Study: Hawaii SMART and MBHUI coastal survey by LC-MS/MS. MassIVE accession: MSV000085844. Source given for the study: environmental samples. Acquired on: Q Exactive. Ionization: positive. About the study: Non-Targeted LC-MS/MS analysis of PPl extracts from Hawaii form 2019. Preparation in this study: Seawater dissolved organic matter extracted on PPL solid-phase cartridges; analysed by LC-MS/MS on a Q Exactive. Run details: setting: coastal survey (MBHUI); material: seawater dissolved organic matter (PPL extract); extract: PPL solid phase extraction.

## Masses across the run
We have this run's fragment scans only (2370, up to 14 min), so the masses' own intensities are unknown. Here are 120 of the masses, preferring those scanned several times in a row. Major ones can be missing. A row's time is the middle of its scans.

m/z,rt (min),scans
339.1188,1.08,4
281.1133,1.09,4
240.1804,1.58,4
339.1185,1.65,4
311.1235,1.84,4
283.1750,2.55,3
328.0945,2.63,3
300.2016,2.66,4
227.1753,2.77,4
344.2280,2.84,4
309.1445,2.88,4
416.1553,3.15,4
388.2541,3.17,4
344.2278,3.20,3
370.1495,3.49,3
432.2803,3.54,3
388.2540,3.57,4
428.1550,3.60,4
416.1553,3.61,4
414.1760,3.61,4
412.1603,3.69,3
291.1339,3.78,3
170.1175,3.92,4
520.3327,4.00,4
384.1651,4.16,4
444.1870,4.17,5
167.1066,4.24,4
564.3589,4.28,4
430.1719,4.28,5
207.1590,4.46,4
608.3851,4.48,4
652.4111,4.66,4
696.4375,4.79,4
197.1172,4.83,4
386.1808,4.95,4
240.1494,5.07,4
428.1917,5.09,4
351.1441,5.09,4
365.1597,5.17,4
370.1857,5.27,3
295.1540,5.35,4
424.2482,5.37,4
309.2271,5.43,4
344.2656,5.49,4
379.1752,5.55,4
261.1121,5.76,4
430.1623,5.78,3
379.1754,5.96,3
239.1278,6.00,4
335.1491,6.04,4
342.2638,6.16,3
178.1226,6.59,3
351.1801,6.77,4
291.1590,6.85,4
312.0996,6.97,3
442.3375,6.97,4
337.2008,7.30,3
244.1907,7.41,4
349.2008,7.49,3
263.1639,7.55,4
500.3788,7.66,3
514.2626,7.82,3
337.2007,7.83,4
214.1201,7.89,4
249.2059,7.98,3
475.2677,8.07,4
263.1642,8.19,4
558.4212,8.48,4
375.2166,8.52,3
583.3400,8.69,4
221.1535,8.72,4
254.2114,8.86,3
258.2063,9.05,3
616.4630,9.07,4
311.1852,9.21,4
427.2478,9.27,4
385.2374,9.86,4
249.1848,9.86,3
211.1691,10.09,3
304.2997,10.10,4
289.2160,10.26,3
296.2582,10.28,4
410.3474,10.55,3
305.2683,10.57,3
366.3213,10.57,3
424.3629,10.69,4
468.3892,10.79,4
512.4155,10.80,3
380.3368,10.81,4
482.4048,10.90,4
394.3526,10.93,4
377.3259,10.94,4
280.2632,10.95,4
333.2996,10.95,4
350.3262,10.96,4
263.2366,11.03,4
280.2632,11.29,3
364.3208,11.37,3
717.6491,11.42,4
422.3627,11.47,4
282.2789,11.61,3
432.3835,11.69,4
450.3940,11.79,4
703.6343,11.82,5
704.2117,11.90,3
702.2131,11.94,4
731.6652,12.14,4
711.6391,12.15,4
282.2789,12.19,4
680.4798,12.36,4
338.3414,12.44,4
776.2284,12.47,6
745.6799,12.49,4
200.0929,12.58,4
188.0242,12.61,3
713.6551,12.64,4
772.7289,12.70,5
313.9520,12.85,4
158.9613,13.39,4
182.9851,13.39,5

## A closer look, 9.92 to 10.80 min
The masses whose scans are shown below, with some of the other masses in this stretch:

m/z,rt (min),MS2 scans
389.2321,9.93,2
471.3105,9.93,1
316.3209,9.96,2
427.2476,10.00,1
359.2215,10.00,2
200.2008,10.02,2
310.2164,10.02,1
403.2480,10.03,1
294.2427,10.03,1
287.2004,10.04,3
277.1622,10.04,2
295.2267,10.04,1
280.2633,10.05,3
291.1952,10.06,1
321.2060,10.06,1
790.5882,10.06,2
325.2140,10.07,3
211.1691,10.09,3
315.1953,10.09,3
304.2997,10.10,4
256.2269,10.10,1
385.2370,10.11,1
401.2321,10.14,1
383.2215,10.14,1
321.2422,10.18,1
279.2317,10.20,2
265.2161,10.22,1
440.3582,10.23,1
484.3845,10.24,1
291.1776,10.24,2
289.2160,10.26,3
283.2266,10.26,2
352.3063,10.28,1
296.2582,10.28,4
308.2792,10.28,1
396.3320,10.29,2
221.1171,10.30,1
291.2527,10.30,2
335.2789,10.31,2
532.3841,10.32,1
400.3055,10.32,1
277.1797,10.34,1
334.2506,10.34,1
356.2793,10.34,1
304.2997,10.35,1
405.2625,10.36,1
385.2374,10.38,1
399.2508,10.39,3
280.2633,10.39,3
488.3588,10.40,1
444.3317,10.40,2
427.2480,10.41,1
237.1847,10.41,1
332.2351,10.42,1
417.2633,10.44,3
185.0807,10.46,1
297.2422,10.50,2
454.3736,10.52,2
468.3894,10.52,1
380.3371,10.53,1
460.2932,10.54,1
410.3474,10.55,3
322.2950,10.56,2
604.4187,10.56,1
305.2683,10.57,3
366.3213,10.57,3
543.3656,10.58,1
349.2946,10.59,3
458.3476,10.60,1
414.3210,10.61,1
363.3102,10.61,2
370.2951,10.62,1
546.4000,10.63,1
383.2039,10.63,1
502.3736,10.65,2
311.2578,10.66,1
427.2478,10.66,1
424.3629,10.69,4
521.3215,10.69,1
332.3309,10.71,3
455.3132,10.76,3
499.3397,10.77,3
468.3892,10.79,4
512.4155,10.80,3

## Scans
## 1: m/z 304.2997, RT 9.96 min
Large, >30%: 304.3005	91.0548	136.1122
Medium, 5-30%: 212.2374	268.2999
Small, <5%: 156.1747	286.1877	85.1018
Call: Ion C21H38N+, likely [M]+ of C21H38N; structure open.
Fragment ions: 85.1018 C6H13+; 91.0548 C7H7+; 136.1122 C9H14N+; 156.1747 C10H22N+; 212.2374 C14H30N+ (loss of C7H8); 304.3005 precursor

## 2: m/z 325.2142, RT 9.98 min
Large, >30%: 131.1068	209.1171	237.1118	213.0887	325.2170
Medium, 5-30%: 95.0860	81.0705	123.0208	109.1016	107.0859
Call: Best ion formula, uncertain: C15H34O5P+. This scan alone may not settle the call.
Fragment ions: 81.0705 C6H9+; 95.0860 C7H11+; 107.0859 C8H11+; 109.1016 C8H13+; 123.0208 C3H8O3P+; 131.1068 C7H15O2+; 213.0887 C7H18O5P+; 325.2170 precursor

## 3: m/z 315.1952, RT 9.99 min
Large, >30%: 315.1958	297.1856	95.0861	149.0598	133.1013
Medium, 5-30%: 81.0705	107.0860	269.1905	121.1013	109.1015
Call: Level 3: related to the [M+H-H2O]+ ion of 7-hydroxy-1,4a-dimethyl-9-oxo-7-propan-2-yl-2,3,4,4b,5,6,10,10a-octahydrophenanthrene-1-carboxylic acid, CC(C)C1(O)C=C2C(=O)CC3C(C)(C(=O)O)CCCC3(C)C2CC1, with -H2 (-2.0157 Da). Ion formula C20H27O3+. The scaffold is a hypothesis.
Fragment ions: 81.0705 C6H9+; 95.0861 C7H11+; 107.0860 C8H11+; 109.1015 C8H13+; 269.1905 C19H25O+ (loss of CH2O2); 297.1856 C20H25O2+ (loss of H2O); 315.1958 precursor

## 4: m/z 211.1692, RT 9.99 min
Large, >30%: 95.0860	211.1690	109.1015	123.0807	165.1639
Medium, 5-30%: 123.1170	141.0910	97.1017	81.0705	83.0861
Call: Ion C13H23O2+, likely [M+H]+ of C13H22O2; structure open.
Fragment ions: 81.0705 C6H9+; 83.0861 C6H11+; 95.0860 C7H11+; 97.1017 C7H13+; 109.1015 C8H13+; 123.0807 C8H11O+ (loss of C5H12O); 123.1170 C9H15+ (loss of C4H8O2); 141.0910 C8H13O2+ (loss of C5H10); 165.1639 C12H21+ (loss of CH2O2); 211.1690 precursor

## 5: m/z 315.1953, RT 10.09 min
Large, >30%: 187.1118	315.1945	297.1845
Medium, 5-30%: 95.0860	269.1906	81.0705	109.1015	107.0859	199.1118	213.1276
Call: Tentatively CC(C)c1ccc2c(c1)C(=O)CC1C(C)(C(=O)O)CCCC21C or a related isomer (C20H26O3, [M+H]+).
Fragment ions: 81.0705 C6H9+; 95.0860 C7H11+; 107.0859 C8H11+; 109.1015 C8H13+; 187.1118 C13H15O+; 199.1118 C14H15O+; 213.1276 C15H17O+; 269.1906 C19H25O+ (loss of CH2O2); 315.1945 precursor
Structure candidates for C20H26O3 [M+H]+, most likely first: 0.46 CC(C)c1ccc2c(c1)C(=O)CC1C(C)(C(=O)O)CCCC21C; 0.08 CC(C)c1ccc2c(c1)C(=O)CC1C(C)(OC=O)CCCC21C; 0.06 12-Oxograndiflorenic acid, C=C1CC23CCC4C(C)(C(=O)O)CCCC4(C)C2=CC(=O)C1C3; 0.05 CC(C)c1ccc2c(c1)CC(=O)C1C(C)(C(=O)O)CCCC21C; 0.04 CC(C)c1ccc2c(c1)C(=O)CC1(C)C(C(=O)O)CCCC21C; 0.31 other

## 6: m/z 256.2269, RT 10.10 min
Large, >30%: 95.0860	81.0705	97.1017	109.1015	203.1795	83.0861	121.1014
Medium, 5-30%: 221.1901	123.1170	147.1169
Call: Ion formula C15H30NO2+; adduct and structure open.
Fragment ions: 81.0705 C6H9+; 83.0861 C6H11+; 95.0860 C7H11+; 97.1017 C7H13+; 109.1015 C8H13+; 123.1170 C9H15+; 203.1795 C15H23+ (loss of 2 H2O + NH3); 221.1901 C15H25O+ (loss of H2O + NH3)

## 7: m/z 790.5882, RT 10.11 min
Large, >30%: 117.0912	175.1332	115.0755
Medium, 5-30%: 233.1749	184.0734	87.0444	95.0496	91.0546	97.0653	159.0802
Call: Likely CC(O)COC(C)COC(C)COC(C)COC(C)COC(C)COC(C)COC(C)COC(C)COC(C)COC(C)COC(C)COC(C)CO (C39H80O14, [M+NH4]+).
Fragment ions: 87.0444 C4H7O2+; 91.0546 C7H7+; 95.0496 C6H7O+; 97.0653 C6H9O+; 115.0755 C6H11O2+; 117.0912 C6H13O2+; 159.0802 C11H11O+; 175.1332 C9H19O3+; 233.1749 C12H25O4+
Structure candidates for C39H80O14 [M+NH4]+, most likely first: 0.74 CC(O)COC(C)COC(C)COC(C)COC(C)COC(C)COC(C)COC(C)COC(C)COC(C)COC(C)COC(C)COC(C)CO; 0.26 other

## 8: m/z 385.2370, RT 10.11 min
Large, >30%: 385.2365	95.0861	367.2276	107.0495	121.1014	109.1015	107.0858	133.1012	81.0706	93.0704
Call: Ion formula C24H33O4+; adduct and structure open.
Fragment ions: 81.0706 C6H9+; 93.0704 C7H9+; 95.0861 C7H11+; 107.0495 C7H7O+; 107.0858 C8H11+; 109.1015 C8H13+; 367.2276 C24H31O3+ (loss of H2O); 385.2365 precursor

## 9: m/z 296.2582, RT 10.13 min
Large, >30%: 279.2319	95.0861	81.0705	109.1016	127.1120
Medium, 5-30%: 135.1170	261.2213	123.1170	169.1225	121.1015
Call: Ion formula C18H34NO2+; adduct and structure open. Likely class: Fatty Acyls.
Fragment ions: 81.0705 C6H9+; 95.0861 C7H11+; 109.1016 C8H13+; 123.1170 C9H15+; 127.1120 C8H15O+; 135.1170 C10H15+; 169.1225 C10H17O2+; 261.2213 C18H29O+ (loss of H2O + NH3); 279.2319 C18H31O2+ (loss of NH3)

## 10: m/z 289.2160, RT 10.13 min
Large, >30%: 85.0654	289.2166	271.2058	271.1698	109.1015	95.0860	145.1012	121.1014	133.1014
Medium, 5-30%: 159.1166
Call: Ion formula C19H29O2+; adduct and structure open.
Fragment ions: 85.0654 C5H9O+; 95.0860 C7H11+; 109.1015 C8H13+; 159.1166 C12H15+; 271.2058 C19H27O+ (loss of H2O); 289.2166 precursor

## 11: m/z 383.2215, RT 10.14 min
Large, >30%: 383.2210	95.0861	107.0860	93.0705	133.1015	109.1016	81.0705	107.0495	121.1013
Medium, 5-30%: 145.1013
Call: Ion formula C24H31O4+; adduct and structure open. This ion alone may not settle the call.
Fragment ions: 81.0705 C6H9+; 93.0705 C7H9+; 95.0861 C7H11+; 107.0495 C7H7O+; 107.0860 C8H11+; 109.1016 C8H13+; 383.2210 precursor

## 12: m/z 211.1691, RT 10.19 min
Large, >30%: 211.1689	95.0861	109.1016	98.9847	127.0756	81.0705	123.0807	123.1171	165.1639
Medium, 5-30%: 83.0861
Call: Ion C13H23O2+, likely [M+H]+ of C13H22O2; structure open.
Fragment ions: 81.0705 C6H9+; 83.0861 C6H11+; 95.0861 C7H11+; 109.1016 C8H13+; 123.0807 C8H11O+ (loss of C5H12O); 123.1171 C9H15+ (loss of C4H8O2); 127.0756 C7H11O2+ (loss of C6H12); 165.1639 C12H21+ (loss of CH2O2); 211.1689 precursor

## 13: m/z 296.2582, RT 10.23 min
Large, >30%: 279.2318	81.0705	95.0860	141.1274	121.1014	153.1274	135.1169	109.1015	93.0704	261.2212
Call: Ion formula C18H34NO2+; adduct and structure open.
Fragment ions: 81.0705 C6H9+; 93.0704 C7H9+; 95.0860 C7H11+; 109.1015 C8H13+; 135.1169 C10H15+; 141.1274 C9H17O+; 153.1274 C10H17O+; 261.2212 C18H29O+ (loss of H2O + NH3); 279.2318 C18H31O2+ (loss of NH3)

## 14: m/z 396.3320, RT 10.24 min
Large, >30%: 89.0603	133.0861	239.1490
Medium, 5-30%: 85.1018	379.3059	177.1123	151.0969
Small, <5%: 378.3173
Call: Ion C20H46NO6+, likely [M+NH4]+ of C20H42O6; structure open.
Fragment ions: 85.1018 C6H13+; 89.0603 C4H9O2+; 151.0969 C6H15O4+; 177.1123 C8H17O4+; 239.1490 C10H23O6+; 379.3059 C20H43O6+ (loss of NH3)
Structure candidates for C20H42O6 [M+NH4]+, most likely first: 0.52 2-[2-[2-[2-(2-decoxyethoxy)ethoxy]ethoxy]ethoxy]ethanol, CCCCCCCCCCOCCOCCOCCOCCOCCO; 0.06 CCCCC(C)CCCCOCCOCCOCCOCCOCCO; 0.05 CCCCCCC(C)CCOCCOCCOCCOCCOCCO; 0.04 CC(C)CCCCCCCOCCOCCOCCOCCOCCO; 0.04 CCCCCC(C)CCCOCCOCCOCCOCCOCCO; 0.29 other

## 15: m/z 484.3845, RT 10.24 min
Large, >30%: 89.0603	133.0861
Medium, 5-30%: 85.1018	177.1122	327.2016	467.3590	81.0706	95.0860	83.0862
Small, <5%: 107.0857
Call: Ion C24H54NO8+, likely [M+NH4]+ of C24H50O8; structure open.
Fragment ions: 81.0706 C6H9+; 83.0862 C6H11+; 85.1018 C6H13+; 89.0603 C4H9O2+; 95.0860 C7H11+; 107.0857 C8H11+; 177.1122 C8H17O4+; 327.2016 C14H31O8+; 467.3590 C24H51O8+ (loss of NH3)
Structure candidates for C24H50O8 [M+NH4]+, most likely first: 0.50 CCCCCCCCCCOCCOCCOCCOCCOCCOCCOCCO; 0.50 other

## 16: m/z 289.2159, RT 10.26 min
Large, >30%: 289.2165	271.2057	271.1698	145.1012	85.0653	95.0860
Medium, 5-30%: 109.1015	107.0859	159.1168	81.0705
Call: Ion formula C19H29O2+; adduct and structure open.
Fragment ions: 81.0705 C6H9+; 85.0653 C5H9O+; 95.0860 C7H11+; 107.0859 C8H11+; 109.1015 C8H13+; 159.1168 C12H15+; 271.2057 C19H27O+ (loss of H2O); 289.2165 precursor

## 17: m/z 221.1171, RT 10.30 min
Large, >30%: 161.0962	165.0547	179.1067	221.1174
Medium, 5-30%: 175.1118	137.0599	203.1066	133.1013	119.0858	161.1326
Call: Ion formula C13H17O3+; adduct and structure open.
Fragment ions: 119.0858 C9H11+; 137.0599 C8H9O2+ (loss of C5H8O); 161.0962 C11H13O+ (loss of C2H4O2); 165.0547 C9H9O3+ (loss of C4H8); 175.1118 C12H15O+ (loss of CH2O2); 179.1067 C11H15O2+ (loss of C2H2O); 203.1066 C13H15O2+ (loss of H2O); 221.1174 precursor

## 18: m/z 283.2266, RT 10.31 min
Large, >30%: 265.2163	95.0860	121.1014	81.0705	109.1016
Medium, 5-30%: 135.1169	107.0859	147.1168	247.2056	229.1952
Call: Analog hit: FA 18:2;O | [M+H]+ | delta -14.0157 | -CH2. Formula C17H30O3, [M+H]+. Most simply one CH2 fewer (demethylated form or lower homolog), position undetermined. The scaffold is a hypothesis.
Fragment ions: 81.0705 C6H9+; 95.0860 C7H11+; 107.0859 C8H11+; 109.1016 C8H13+; 135.1169 C10H15+; 147.1168 C11H15+; 229.1952 C17H25+ (loss of 3 H2O); 247.2056 C17H27O+ (loss of 2 H2O); 265.2163 C17H29O2+ (loss of H2O)

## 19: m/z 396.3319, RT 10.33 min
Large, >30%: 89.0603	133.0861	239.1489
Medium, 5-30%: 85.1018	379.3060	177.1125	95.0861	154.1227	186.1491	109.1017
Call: Ion C20H46NO6+, likely [M+NH4]+ of C20H42O6; structure open.
Fragment ions: 85.1018 C6H13+; 89.0603 C4H9O2+; 95.0861 C7H11+; 109.1017 C8H13+; 154.1227 C9H16NO+; 177.1125 C8H17O4+; 186.1491 C10H20NO2+; 239.1489 C10H23O6+; 379.3060 C20H43O6+ (loss of NH3)
Structure candidates for C20H42O6 [M+NH4]+, most likely first: 0.52 2-[2-[2-[2-(2-decoxyethoxy)ethoxy]ethoxy]ethoxy]ethanol, CCCCCCCCCCOCCOCCOCCOCCOCCO; 0.06 CCCCC(C)CCCCOCCOCCOCCOCCOCCO; 0.05 CCCCCCC(C)CCOCCOCCOCCOCCOCCO; 0.04 CC(C)CCCCCCCOCCOCCOCCOCCOCCO; 0.04 CCCCCC(C)CCCOCCOCCOCCOCCOCCO; 0.29 other

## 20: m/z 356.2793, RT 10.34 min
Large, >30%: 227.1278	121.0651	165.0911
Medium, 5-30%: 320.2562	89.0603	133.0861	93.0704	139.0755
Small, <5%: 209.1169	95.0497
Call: Ion C20H38NO4+, likely [M+NH4]+ of C20H34O4; structure open. Likely class: Benzene and substituted derivatives.
Fragment ions: 93.0704 C7H9+; 95.0497 C6H7O+; 121.0651 C8H9O+; 139.0755 C8H11O2+; 165.0911 C10H13O2+; 227.1278 C12H19O4+
Structure candidates for C20H34O4 [M+NH4]+, most likely first: 0.49 CC(C)(C)CC(C)(C)c1ccc(OCCOCCOCCO)cc1; 0.51 other

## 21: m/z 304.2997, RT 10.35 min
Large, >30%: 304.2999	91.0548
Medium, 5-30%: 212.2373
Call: Ion formula C21H38N+; adduct and structure open.
Fragment ions: 91.0548 C7H7+; 212.2373 C14H30N+ (loss of C7H8); 304.2999 precursor

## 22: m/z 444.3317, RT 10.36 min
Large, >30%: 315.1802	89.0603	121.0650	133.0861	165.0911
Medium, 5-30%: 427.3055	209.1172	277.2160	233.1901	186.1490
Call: Ion formula C24H46NO6+; adduct and structure open.
Fragment ions: 121.0650 C8H9O+; 165.0911 C10H13O2+; 186.1490 C10H20NO2+; 209.1172 C12H17O3+; 233.1901 C16H25O+; 315.1802 C16H27O6+; 427.3055 C24H43O6+ (loss of NH3)

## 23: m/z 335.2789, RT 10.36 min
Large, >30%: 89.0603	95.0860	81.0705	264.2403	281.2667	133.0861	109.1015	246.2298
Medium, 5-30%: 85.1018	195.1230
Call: Ion C18H39O5+, likely [M+H]+ of C18H38O5; structure open.
Fragment ions: 81.0705 C6H9+; 85.1018 C6H13+; 95.0860 C7H11+; 109.1015 C8H13+; 195.1230 C8H19O5+
Structure candidates for C18H38O5 [M+H]+, most likely first: 0.24 2-[2-[2-(2-decoxyethoxy)ethoxy]ethoxy]ethanol, CCCCCCCCCCOCCOCCOCCOCCO; 0.76 other

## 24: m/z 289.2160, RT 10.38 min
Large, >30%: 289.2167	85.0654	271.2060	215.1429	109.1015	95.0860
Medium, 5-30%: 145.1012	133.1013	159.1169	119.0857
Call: Ion formula C19H29O2+; adduct and structure open.
Fragment ions: 85.0654 C5H9O+; 95.0860 C7H11+; 109.1015 C8H13+; 119.0857 C9H11+; 159.1169 C12H15+; 215.1429 C15H19O+ (loss of C4H10O); 271.2060 C19H27O+ (loss of H2O); 289.2167 precursor

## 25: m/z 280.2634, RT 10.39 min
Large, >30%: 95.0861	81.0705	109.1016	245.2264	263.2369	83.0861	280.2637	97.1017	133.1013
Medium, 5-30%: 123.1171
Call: Ion formula C18H34NO+; adduct and structure open.
Fragment ions: 81.0705 C6H9+; 83.0861 C6H11+; 95.0861 C7H11+; 97.1017 C7H13+; 109.1016 C8H13+; 123.1171 C9H15+; 245.2264 C18H29+ (loss of H2O + NH3); 263.2369 C18H31O+ (loss of NH3); 280.2637 precursor

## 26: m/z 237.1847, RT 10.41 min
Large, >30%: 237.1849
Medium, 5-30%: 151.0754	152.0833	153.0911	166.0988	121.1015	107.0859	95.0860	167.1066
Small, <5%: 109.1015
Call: Ion formula C15H25O2+; adduct and structure open.
Fragment ions: 95.0860 C7H11+; 107.0859 C8H11+; 109.1015 C8H13+; 151.0754 C9H11O2+ (loss of C6H14); 152.0833 C9H12O2+•; 153.0911 C9H13O2+ (loss of C6H12); 166.0988 C10H14O2+•; 167.1066 C10H15O2+ (loss of C5H10); 237.1849 precursor

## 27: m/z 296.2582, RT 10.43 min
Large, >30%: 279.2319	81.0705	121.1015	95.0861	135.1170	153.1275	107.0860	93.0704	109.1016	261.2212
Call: Ion formula C18H34NO2+; adduct and structure open.
Fragment ions: 81.0705 C6H9+; 93.0704 C7H9+; 95.0861 C7H11+; 107.0860 C8H11+; 109.1016 C8H13+; 135.1170 C10H15+; 153.1275 C10H17O+; 261.2212 C18H29O+ (loss of H2O + NH3); 279.2319 C18H31O2+ (loss of NH3)

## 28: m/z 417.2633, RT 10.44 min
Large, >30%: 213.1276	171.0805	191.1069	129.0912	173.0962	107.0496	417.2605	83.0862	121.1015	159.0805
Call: Ion formula C25H37O5+; adduct and structure open.
Fragment ions: 83.0862 C6H11+; 107.0496 C7H7O+; 129.0912 C7H13O2+; 159.0805 C11H11O+; 171.0805 C12H11O+; 173.0962 C12H13O+; 191.1069 C12H15O2+; 213.1276 C15H17O+; 417.2605 precursor

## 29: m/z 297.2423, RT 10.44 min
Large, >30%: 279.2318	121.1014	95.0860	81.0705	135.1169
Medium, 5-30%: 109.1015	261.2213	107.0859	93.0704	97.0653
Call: Ion formula C18H33O3+; adduct and structure open.
Fragment ions: 81.0705 C6H9+; 93.0704 C7H9+; 95.0860 C7H11+; 97.0653 C6H9O+; 107.0859 C8H11+; 109.1015 C8H13+; 135.1169 C10H15+; 261.2213 C18H29O+ (loss of 2 H2O); 279.2318 C18H31O2+ (loss of H2O)

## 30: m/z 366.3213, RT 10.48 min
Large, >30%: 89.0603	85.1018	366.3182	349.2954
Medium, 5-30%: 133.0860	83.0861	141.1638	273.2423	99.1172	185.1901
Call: Ion C19H44NO5+, likely [M+NH4]+ of C19H40O5; structure open.
Fragment ions: 83.0861 C6H11+; 85.1018 C6H13+; 99.1172 C7H15+; 141.1638 C10H21+; 185.1901 C12H25O+; 273.2423 C16H33O3+; 349.2954 C19H41O5+ (loss of NH3); 366.3182 precursor

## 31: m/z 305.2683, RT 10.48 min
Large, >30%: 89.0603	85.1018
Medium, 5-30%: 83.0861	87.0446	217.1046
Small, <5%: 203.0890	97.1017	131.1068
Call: Ion C17H37O4+, likely [M+H]+ of C17H36O4; structure open. Likely class: Organooxygen compounds.
Fragment ions: 83.0861 C6H11+; 85.1018 C6H13+; 87.0446 C4H7O2+; 97.1017 C7H13+; 131.1068 C7H15O2+
Structure candidates for C17H36O4 [M+H]+, most likely first: 0.17 CCCCCCCCCCOCCOCCOCC(C)O (in silico); 0.03 CCCCCCCCCCOCCOCCOCCCO (in silico); 0.80 other

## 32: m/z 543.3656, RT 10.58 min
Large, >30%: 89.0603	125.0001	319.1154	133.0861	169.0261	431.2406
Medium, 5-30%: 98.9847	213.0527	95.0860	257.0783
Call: Ion C26H56O9P+, likely [M+H]+ of C26H55O9P; structure open.
Fragment ions: 89.0603 C4H9O2+; 95.0860 C7H11+; 98.9847 H4O4P+; 125.0001 C2H6O4P+; 169.0261 C4H10O5P+; 213.0527 C6H14O6P+; 257.0783 C8H18O7P+; 319.1154 C10H24O9P+; 431.2406 C18H40O9P+

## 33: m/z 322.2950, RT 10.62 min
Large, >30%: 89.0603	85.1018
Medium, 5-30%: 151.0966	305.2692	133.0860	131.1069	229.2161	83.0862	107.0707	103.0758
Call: Elutes with scan 31, and together they fit one molecule, C17H36O4, as [M+H]+ there and [M+NH4]+ here. The ion is then C17H40NO4+.
Fragment ions: 83.0862 C6H11+; 85.1018 C6H13+; 103.0758 C5H11O2+; 107.0707 C4H11O3+; 131.1069 C7H15O2+; 151.0966 C6H15O4+; 229.2161 C14H29O2+; 305.2692 C17H37O4+ (loss of NH3)
Structure candidates for C17H36O4 [M+NH4]+, most likely first: 0.16 CCCCCCCCCCOCCOCCOCC(C)O (in silico); 0.84 other

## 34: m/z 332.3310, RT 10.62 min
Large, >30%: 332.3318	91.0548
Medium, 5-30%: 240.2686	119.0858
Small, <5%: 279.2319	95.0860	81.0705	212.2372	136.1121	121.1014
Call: Benzyl-dimethyl-tetradecylammonium, CCCCCCCCCCCCCC[N+](C)(C)Cc1ccccc1 or a close isomer (C23H42N, [M]+).
Fragment ions: 81.0705 C6H9+; 91.0548 C7H7+; 95.0860 C7H11+; 119.0858 C9H11+; 136.1121 C9H14N+; 212.2372 C14H30N+; 240.2686 C16H34N+ (loss of C7H8); 332.3318 precursor

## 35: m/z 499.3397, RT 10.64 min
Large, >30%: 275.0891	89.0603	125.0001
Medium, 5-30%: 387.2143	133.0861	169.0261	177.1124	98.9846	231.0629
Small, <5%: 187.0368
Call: Ion C24H52O8P+, likely [M+H]+ of C24H51O8P; structure open. Likely class: Organic phosphoric acids and derivatives.
Fragment ions: 89.0603 C4H9O2+; 98.9846 H4O4P+; 125.0001 C2H6O4P+; 169.0261 C4H10O5P+; 177.1124 C8H17O4+; 187.0368 C4H12O6P+; 231.0629 C6H16O7P+; 275.0891 C8H20O8P+; 387.2143 C16H36O8P+
Structure candidates for C24H51O8P [M+H]+, most likely first: 0.23 CCCCCCCCCCCCCCCCOCCOCCOCCOCCOP(=O)(O)O; 0.77 other

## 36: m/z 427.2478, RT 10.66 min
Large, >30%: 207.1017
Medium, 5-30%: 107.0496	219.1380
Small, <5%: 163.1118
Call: Ion formula C26H35O5+; adduct and structure open.
Fragment ions: 107.0496 C7H7O+; 163.1118 C11H15O+; 207.1017 C12H15O3+; 219.1380 C14H19O2+

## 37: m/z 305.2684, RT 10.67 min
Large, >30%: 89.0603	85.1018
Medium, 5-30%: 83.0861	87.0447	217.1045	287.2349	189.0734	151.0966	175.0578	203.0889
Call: Ion C17H37O4+, likely [M+H]+ of C17H36O4; structure open.
Fragment ions: 83.0861 C6H11+; 85.1018 C6H13+; 87.0447 C4H7O2+; 151.0966 C6H15O4+

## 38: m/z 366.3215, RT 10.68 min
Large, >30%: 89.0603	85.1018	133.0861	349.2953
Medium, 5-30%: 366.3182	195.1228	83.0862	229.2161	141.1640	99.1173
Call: Ion C19H44NO5+, likely [M+NH4]+ of C19H40O5; structure open. Likely class: Organooxygen compounds.
Fragment ions: 83.0862 C6H11+; 85.1018 C6H13+; 99.1173 C7H15+; 141.1640 C10H21+; 195.1228 C8H19O5+; 349.2953 C19H41O5+ (loss of NH3); 366.3182 precursor

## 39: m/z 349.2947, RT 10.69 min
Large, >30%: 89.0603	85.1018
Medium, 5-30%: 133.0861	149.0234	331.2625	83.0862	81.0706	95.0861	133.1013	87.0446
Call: This mass peaks at the same time as that of scan 30, and together they fit one molecule, C19H40O5, as [M+NH4]+ there and [M+H]+ here. The ion is then C19H41O5+.
Fragment ions: 81.0706 C6H9+; 83.0862 C6H11+; 85.1018 C6H13+; 87.0446 C4H7O2+; 95.0861 C7H11+
Structure candidates for C19H40O5 [M+H]+, most likely first: 0.11 2-[2-[2-(2-undecoxyethoxy)ethoxy]ethoxy]ethanol, CCCCCCCCCCCOCCOCCOCCOCCO; 0.89 other

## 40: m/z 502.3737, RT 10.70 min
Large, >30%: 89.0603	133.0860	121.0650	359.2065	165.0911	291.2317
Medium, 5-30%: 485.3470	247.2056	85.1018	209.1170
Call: Ion formula C27H52NO7+; adduct and structure open.
Fragment ions: 85.1018 C6H13+; 121.0650 C8H9O+; 165.0911 C10H13O2+; 209.1170 C12H17O3+; 247.2056 C17H27O+; 359.2065 C18H31O7+; 485.3470 C27H49O7+ (loss of NH3)

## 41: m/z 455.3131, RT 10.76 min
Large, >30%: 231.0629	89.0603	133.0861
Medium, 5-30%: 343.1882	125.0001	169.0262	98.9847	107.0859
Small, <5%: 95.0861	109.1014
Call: Ion C22H48O7P+, likely [M+H]+ of C22H47O7P; structure open. Likely class: Organic phosphoric acids and derivatives.
Fragment ions: 89.0603 C4H9O2+; 95.0861 C7H11+; 98.9847 H4O4P+; 107.0859 C8H11+; 109.1014 C8H13+; 125.0001 C2H6O4P+; 169.0262 C4H10O5P+; 231.0629 C6H16O7P+; 343.1882 C14H32O7P+
Structure candidates for C22H47O7P [M+H]+, most likely first: 0.12 2-[2-(2-hexadecoxyethoxy)ethoxy]ethyl dihydrogen phosphate, CCCCCCCCCCCCCCCCOCCOCCOCCOP(=O)(O)O; 0.05 CCCCC(CC)COP(=O)(OCCOCCOCCO)OCC(CC)CCCC (in silico); 0.03 CCCCCCCCOP(=O)(OCCCCCCCC)OCCOCCOCCO (in silico); 0.80 other

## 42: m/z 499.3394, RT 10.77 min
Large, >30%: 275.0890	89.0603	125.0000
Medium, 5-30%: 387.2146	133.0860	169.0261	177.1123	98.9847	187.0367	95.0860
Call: Ion C24H52O8P+, likely [M+H]+ of C24H51O8P; structure open.
Fragment ions: 89.0603 C4H9O2+; 95.0860 C7H11+; 98.9847 H4O4P+; 125.0000 C2H6O4P+; 169.0261 C4H10O5P+; 177.1123 C8H17O4+; 187.0367 C4H12O6P+; 275.0890 C8H20O8P+; 387.2146 C16H36O8P+
Structure candidates for C24H51O8P [M+H]+, most likely first: 0.23 CCCCCCCCCCCCCCCCOCCOCCOCCOCCOP(=O)(O)O; 0.77 other

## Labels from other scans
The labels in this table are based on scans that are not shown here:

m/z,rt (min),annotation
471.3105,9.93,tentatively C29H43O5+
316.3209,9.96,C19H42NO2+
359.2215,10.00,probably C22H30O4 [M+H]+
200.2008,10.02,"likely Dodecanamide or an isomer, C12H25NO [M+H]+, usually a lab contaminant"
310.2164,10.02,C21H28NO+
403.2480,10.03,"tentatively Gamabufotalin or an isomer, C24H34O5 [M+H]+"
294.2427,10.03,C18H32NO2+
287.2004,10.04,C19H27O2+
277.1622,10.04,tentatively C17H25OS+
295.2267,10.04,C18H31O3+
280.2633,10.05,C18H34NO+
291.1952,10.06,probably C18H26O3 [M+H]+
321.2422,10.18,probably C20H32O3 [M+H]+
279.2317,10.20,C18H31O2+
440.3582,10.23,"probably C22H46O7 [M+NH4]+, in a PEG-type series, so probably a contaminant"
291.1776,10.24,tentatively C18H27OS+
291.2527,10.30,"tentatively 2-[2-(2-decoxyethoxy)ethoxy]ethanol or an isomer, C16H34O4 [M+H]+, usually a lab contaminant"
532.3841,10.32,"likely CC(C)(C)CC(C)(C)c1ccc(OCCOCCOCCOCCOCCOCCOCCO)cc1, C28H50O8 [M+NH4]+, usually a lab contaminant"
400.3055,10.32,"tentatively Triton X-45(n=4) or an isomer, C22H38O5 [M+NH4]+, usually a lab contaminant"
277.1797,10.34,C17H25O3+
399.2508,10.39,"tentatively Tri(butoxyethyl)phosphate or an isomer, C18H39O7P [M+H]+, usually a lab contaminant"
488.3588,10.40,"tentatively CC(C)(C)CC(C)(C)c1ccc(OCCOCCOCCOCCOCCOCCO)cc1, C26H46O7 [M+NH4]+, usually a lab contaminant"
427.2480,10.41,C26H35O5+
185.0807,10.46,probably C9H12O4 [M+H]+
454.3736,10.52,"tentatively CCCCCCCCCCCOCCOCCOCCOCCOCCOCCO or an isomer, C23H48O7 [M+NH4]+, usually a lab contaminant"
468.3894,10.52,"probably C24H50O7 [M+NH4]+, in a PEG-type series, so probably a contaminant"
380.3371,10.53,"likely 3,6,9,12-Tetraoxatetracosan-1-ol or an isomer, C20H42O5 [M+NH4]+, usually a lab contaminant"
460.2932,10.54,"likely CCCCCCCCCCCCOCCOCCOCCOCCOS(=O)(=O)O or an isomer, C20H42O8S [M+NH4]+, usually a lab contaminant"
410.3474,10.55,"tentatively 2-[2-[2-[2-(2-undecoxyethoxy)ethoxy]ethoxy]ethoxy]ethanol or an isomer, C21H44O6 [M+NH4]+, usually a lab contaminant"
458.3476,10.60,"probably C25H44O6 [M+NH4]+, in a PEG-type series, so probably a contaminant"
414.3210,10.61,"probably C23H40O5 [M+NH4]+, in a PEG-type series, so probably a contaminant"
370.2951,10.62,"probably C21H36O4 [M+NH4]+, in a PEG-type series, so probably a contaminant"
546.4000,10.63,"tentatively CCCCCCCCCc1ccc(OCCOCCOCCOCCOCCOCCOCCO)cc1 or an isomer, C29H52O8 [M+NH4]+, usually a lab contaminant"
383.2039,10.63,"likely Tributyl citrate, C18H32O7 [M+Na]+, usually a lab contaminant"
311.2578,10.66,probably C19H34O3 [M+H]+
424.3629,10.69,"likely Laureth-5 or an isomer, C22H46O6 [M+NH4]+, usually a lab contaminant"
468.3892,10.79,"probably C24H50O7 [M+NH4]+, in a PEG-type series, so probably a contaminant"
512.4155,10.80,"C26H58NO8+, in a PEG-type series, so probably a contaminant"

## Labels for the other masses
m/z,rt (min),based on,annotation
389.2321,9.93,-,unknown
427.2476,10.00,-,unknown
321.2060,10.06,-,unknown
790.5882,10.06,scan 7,"likely CC(O)COC(C)COC(C)COC(C)COC(C)COC(C)COC(C)COC(C)COC(C)COC(C)COC(C)COC(C)COC(C)CO, C39H80O14 [M+NH4]+, usually a lab contaminant"
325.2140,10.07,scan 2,tentatively C15H34O5P+
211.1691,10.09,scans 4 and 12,probably C13H22O2 [M+H]+
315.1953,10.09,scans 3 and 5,"tentatively CC(C)c1ccc2c(c1)C(=O)CC1C(C)(C(=O)O)CCCC21C or an isomer, C20H26O3 [M+H]+"
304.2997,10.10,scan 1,probably C21H38N [M]+
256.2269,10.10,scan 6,C15H30NO2+
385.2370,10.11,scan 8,C24H33O4+
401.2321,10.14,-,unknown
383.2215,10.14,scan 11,probably C24H31O4+
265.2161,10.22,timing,probably [M+H-H2O]+ of the molecule that gives 283.2266 (C17H30O3)
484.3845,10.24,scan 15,"probably C24H50O8 [M+NH4]+, in a PEG-type series, so probably a contaminant"
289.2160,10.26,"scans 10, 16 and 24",C19H29O2+
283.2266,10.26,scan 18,probably C17H30O3 [M+H]+
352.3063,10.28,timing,probably [M+NH4]+ of the molecule that gives 335.2789 (C18H38O5)
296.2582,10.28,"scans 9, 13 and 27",C18H34NO2+
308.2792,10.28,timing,"probably [M+NH4]+ of the molecule that gives 291.2527 (tentatively 2-[2-(2-decoxyethoxy)ethoxy]ethanol or an isomer), usually a lab contaminant"
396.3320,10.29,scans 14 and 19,"probably C20H42O6 [M+NH4]+, in a PEG-type series, so probably a contaminant"
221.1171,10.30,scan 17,C13H17O3+
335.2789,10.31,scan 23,probably C18H38O5 [M+H]+
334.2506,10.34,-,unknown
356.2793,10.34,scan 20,"probably C20H34O4 [M+NH4]+, in a PEG-type series, so probably a contaminant"
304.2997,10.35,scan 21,C21H38N+
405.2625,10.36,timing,"probably [M+Na]+ of the molecule that gives 400.3055 (tentatively Triton X-45(n=4) or an isomer), usually a lab contaminant"
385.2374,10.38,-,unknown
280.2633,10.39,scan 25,C18H34NO+
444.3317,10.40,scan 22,"C24H46NO6+, in a PEG-type series, so probably a contaminant"
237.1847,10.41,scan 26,C15H25O2+
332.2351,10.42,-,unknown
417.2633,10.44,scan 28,C25H37O5+
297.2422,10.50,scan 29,C18H33O3+
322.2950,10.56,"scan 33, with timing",probably [M+NH4]+ of the molecule that gives 305.2683 (C17H36O4)
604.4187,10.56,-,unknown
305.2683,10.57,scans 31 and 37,probably C17H36O4 [M+H]+
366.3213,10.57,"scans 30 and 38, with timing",probably [M+NH4]+ of the molecule that gives 349.2946 (C19H40O5)
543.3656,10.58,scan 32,probably C26H55O9P [M+H]+
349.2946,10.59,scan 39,probably C19H40O5 [M+H]+
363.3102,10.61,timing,"probably [M+H]+ of the molecule that gives 380.3371 (likely 3,6,9,12-Tetraoxatetracosan-1-ol or an isomer), usually a lab contaminant"
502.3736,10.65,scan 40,"C27H52NO7+, in a PEG-type series, so probably a contaminant"
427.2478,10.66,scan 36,C26H35O5+
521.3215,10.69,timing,probably [M+Na]+ of the molecule that gives 499.3397 (C24H51O8P)
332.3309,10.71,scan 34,"Benzyl-dimethyl-tetradecylammonium or an isomer, C23H42N [M]+, usually a lab contaminant"
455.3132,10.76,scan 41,probably C22H47O7P [M+H]+
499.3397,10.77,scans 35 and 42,probably C24H51O8P [M+H]+

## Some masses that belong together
- At 10.26 min, 2 masses probably come from one molecule, C17H30O3: 283.2266 [M+H]+ and 265.2161 [M+H-H2O]+.
- At 10.30 min, 2 masses probably come from one molecule, tentatively 2-[2-(2-decoxyethoxy)ethoxy]ethanol or an isomer (C16H34O4), usually a lab contaminant: 291.2527 [M+H]+ and 308.2792 [M+NH4]+.
- At 10.31 min, 2 masses probably come from one molecule, C18H38O5: 335.2789 [M+H]+ and 352.3063 [M+NH4]+.
- At 10.32 min, 2 masses probably come from one molecule, tentatively Triton X-45(n=4) or an isomer (C22H38O5), usually a lab contaminant: 400.3055 [M+NH4]+ and 405.2625 [M+Na]+.
- At 10.53 min, 2 masses probably come from one molecule, likely 3,6,9,12-Tetraoxatetracosan-1-ol or an isomer (C20H42O5), usually a lab contaminant: 380.3371 [M+NH4]+ and 363.3102 [M+H]+.
- At 10.57 min, 2 masses probably come from one molecule, C17H36O4: 305.2683 [M+H]+ and 322.2950 [M+NH4]+.
- At 10.59 min, 2 masses probably come from one molecule, C19H40O5: 349.2946 [M+H]+ and 366.3213 [M+NH4]+.
- At 10.77 min, 2 masses probably come from one molecule, C24H51O8P: 499.3397 [M+H]+ and 521.3215 [M+Na]+.